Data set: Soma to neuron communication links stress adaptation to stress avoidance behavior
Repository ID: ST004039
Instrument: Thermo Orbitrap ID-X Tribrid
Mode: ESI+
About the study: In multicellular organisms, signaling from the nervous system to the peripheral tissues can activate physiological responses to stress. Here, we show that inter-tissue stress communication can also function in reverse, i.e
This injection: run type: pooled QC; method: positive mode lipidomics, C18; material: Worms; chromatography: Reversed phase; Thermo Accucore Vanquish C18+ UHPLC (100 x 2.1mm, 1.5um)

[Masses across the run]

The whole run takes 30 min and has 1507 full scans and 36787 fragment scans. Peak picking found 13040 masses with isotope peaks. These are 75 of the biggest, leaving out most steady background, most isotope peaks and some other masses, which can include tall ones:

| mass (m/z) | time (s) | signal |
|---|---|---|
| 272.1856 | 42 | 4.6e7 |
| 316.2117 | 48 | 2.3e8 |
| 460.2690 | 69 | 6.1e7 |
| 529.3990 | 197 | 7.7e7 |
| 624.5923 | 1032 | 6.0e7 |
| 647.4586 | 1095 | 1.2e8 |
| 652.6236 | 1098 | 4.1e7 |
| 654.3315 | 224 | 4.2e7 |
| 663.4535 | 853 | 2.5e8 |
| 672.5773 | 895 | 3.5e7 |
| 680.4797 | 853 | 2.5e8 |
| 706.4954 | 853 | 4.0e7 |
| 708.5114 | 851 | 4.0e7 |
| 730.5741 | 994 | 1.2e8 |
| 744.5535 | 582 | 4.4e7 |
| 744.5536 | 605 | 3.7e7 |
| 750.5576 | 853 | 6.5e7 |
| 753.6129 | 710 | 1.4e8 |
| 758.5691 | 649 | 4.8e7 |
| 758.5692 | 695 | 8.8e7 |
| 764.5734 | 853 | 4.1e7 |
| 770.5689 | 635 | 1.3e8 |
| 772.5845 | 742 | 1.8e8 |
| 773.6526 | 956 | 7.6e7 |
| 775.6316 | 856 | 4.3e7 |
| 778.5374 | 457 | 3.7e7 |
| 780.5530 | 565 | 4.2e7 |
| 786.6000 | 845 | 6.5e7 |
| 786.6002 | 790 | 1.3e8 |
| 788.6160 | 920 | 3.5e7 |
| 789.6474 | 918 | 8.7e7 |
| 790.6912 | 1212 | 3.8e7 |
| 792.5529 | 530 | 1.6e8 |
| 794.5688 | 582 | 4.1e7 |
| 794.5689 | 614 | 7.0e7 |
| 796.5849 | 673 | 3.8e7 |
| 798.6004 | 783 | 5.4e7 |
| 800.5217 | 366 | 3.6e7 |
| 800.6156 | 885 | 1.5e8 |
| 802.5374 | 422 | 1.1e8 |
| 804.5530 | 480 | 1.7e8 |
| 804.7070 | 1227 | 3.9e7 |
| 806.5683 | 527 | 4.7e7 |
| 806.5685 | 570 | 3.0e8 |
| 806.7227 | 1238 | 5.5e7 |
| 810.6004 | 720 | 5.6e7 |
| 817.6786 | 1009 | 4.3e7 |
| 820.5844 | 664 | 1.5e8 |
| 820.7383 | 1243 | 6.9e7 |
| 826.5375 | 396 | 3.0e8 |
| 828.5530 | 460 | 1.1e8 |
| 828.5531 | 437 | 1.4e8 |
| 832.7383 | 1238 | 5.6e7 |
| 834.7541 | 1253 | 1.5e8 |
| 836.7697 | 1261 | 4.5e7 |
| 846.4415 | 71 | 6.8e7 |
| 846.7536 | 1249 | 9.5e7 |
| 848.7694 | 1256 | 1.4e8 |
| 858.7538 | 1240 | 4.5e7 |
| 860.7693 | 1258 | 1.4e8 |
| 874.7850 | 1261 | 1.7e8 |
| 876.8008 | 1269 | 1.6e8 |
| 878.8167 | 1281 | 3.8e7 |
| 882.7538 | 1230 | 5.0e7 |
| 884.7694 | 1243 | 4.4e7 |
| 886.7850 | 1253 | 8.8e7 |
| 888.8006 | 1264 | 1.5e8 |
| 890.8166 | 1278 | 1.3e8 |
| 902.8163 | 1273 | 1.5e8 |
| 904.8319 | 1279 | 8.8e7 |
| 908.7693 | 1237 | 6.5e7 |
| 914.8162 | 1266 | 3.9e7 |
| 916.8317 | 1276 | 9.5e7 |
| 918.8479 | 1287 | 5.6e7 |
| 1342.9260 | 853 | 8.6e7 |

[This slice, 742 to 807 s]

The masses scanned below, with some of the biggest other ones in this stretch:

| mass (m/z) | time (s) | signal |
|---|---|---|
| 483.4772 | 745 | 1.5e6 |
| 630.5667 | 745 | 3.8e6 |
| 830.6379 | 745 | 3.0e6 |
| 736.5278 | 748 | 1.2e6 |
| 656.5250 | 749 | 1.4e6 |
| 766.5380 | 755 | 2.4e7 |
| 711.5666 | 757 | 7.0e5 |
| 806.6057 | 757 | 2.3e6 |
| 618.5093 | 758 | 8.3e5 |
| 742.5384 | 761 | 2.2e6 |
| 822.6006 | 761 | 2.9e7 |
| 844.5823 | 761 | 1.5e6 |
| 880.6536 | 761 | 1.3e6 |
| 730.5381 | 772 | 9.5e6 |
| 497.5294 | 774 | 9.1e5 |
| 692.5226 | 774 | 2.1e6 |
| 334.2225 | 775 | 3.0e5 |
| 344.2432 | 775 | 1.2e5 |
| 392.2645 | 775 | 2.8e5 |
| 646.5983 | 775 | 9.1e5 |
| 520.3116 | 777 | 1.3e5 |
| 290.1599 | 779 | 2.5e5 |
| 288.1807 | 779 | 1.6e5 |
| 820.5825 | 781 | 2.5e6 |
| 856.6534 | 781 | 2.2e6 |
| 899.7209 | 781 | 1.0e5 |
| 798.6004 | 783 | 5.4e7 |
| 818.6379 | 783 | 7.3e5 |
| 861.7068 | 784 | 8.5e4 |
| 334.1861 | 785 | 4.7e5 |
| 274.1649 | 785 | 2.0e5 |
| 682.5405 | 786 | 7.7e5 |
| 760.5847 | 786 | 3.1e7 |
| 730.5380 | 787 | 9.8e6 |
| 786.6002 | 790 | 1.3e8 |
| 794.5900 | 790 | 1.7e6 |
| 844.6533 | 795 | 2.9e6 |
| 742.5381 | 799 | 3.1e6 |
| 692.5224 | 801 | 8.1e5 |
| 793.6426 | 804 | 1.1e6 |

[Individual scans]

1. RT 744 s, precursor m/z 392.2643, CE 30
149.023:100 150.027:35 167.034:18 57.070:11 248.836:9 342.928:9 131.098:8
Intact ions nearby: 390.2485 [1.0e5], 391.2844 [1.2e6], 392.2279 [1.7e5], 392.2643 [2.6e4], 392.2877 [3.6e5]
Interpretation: Tentative composition C19H38NO7+. This ion alone may not settle the call. The spectrum may be mixed.
Peak formulas, by exact mass:
  57.070: C4H9+
  149.023: C8H5O3+
  167.034: C8H7O4+

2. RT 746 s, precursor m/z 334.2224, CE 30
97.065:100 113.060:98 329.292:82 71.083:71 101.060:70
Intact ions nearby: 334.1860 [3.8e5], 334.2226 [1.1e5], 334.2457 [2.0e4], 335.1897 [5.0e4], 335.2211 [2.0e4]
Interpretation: Composition C16H32NO6+; not identified further.
Peak formulas, by exact mass:
  97.065: C6H9O+
  101.060: C5H9O2+
  113.060: C6H9O2+

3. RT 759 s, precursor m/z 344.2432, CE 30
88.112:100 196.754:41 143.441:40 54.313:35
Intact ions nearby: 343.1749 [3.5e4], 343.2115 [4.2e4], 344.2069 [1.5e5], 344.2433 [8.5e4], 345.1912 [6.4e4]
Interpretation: Tentative composition C18H34NO5+. A better scan would help confirm this. Much of the strong signal is not assigned to this ion. The spectrum may be mixed.

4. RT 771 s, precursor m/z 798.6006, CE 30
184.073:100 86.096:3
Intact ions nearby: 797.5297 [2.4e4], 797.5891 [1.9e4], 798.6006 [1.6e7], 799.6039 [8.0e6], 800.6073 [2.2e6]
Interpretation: Tentative composition C45H85NO8P+.
Peak formulas, by exact mass:
  184.073: C5H15NO4P+

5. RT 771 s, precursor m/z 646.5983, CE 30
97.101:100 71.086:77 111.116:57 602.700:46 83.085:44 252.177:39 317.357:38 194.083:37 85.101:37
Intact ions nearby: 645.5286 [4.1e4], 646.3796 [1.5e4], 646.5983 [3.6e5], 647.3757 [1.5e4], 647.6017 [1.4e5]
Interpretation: Tentative composition C38H80NO6+. This ion alone may not settle the call.
Peak formulas, by exact mass:
  71.086: C5H11+
  83.085: C6H11+
  85.101: C6H13+
  97.101: C7H13+
  111.116: C8H15+

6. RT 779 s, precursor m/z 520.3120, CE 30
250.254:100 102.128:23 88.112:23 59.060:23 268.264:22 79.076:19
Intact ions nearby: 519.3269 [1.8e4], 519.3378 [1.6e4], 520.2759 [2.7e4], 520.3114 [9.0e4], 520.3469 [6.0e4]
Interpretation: Small ions: 88.112 C5H14N+, 59.060 C2H7N2+. No formula scored well. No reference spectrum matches. The spectrum may be mixed.

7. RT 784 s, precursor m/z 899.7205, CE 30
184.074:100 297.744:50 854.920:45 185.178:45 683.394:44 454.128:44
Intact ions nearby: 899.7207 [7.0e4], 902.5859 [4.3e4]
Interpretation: Tentative composition C51H100N2O8P+.

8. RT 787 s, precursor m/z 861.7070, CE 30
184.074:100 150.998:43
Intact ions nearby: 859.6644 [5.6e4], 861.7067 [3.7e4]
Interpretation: A weak lead: PC 40:1, C48H94NO8P, [M+NH4]+. A better scan would help confirm this.
Peak formulas, by exact mass:
  184.074: C5H15NO4P+

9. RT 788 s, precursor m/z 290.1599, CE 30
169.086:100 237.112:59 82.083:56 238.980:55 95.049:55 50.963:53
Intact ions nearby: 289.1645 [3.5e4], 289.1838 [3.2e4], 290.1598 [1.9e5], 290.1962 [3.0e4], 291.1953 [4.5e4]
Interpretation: Tentative composition C13H24NO6+. A better scan would help confirm this.
Peak formulas, by exact mass:
  95.049: C6H7O+ loss of C7H17NO5
  169.086: C9H13O3+ loss of C4H11NO3
  237.112: C13H17O4+ loss of 2 H2O + NH3

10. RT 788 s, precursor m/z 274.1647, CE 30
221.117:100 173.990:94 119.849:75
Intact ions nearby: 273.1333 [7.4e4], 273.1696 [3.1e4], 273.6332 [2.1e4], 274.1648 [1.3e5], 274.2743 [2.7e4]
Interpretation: Composition C13H24NO5+; not identified further. A better scan would help confirm this.

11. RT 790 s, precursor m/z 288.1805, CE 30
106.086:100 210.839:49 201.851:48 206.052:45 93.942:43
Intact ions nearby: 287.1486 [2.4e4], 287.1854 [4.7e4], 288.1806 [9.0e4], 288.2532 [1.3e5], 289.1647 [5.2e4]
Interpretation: Tentative composition C14H26NO5+. Much of the strong signal is not assigned to this ion. The spectrum may be mixed.

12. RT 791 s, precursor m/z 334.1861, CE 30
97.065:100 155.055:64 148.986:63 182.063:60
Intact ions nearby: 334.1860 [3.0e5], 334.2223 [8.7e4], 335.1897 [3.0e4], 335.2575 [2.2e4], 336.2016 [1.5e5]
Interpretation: Composition C15H28NO7+; not identified further. A better scan would help confirm this.
Peak formulas, by exact mass:
  97.065: C6H9O+
  155.055: C4H11O6+ loss of C11H17NO

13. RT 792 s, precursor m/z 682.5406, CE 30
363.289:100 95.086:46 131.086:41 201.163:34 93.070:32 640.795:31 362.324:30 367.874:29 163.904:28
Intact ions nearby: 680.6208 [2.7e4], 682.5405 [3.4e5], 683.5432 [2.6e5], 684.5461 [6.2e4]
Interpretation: Tentative composition C43H72NO5+.
Peak formulas, by exact mass:
  93.070: C7H9+
  95.086: C7H11+
  131.086: C10H11+
  201.163: C15H21+
  363.289: C23H39O3+

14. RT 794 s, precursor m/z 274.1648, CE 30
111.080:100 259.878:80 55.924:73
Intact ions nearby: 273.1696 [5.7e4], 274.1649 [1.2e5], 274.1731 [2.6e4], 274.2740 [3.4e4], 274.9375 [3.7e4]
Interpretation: Tentative composition C13H24NO5+. A better scan would help confirm this. The spectrum may be mixed.

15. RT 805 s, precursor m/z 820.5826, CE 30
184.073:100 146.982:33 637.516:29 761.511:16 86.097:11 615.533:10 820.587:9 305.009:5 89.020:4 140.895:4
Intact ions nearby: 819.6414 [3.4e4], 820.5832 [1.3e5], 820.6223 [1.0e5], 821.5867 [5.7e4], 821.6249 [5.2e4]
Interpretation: Tentative composition C47H83NO8P+.
Peak formulas, by exact mass:
  86.097: C5H12N+
  184.073: C5H15NO4P+
  615.533: C40H71O4+
  761.511: C44H74O8P+ loss of C3H9N
  820.587: C47H83NO8P+ (precursor)

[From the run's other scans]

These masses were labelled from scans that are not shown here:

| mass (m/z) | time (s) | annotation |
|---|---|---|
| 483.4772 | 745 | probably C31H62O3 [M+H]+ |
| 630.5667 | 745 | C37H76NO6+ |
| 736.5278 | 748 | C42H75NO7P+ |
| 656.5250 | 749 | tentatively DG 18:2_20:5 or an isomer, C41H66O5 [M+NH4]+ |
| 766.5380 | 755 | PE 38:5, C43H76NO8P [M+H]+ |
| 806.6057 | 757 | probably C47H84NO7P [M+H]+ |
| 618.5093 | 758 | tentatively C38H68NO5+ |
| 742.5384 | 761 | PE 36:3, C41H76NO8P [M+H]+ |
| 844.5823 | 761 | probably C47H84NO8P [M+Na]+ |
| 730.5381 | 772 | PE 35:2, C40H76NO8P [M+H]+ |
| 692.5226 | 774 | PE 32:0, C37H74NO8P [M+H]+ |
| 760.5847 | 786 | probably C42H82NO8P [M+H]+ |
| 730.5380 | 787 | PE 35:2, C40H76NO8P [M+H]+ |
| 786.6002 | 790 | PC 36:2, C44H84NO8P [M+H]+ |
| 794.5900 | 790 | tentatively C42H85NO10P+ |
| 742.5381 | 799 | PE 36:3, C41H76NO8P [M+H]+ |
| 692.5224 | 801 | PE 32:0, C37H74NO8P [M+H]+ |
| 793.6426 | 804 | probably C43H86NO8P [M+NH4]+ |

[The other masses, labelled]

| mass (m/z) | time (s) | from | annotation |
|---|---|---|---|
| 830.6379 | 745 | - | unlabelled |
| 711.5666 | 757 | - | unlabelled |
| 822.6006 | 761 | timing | probably [M+H]+ of the molecule that gives 844.5823 (C47H84NO8P) |
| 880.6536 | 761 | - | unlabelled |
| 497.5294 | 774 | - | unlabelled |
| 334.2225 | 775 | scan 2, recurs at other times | C16H32NO6+ (perhaps background, or a peak's tail) |
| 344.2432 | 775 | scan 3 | tentatively C18H34NO5+ (the spectrum may be mixed) |
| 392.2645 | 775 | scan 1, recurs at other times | tentatively C19H38NO7+ (the spectrum may be mixed) (perhaps background, or a peak's tail) |
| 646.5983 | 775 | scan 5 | tentatively C38H80NO6+ |
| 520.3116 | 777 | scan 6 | unlabelled |
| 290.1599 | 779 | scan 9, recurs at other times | tentatively C13H24NO6+ (perhaps background, or a peak's tail) |
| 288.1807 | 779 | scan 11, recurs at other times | tentatively C14H26NO5+ (the spectrum may be mixed) (perhaps background, or a peak's tail) |
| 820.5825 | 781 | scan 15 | tentatively C47H83NO8P+ |
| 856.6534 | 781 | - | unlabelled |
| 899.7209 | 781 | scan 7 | tentatively C51H100N2O8P+ |
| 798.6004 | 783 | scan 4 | tentatively C45H85NO8P+ |
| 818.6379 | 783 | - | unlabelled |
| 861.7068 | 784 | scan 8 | tentatively PC 40:1, C48H94NO8P [M+NH4]+ |
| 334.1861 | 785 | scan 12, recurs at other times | probably C15H28NO7+ (perhaps background, or a peak's tail) |
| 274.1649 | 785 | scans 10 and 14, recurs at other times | probably C13H24NO5+ (perhaps background, or a peak's tail) |
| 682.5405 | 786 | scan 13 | tentatively C43H72NO5+ |
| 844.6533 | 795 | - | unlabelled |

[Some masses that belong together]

- At 761 s, 2 masses probably come from one molecule, C47H84NO8P: 844.5823 [M+Na]+ and 822.6006 [M+H]+.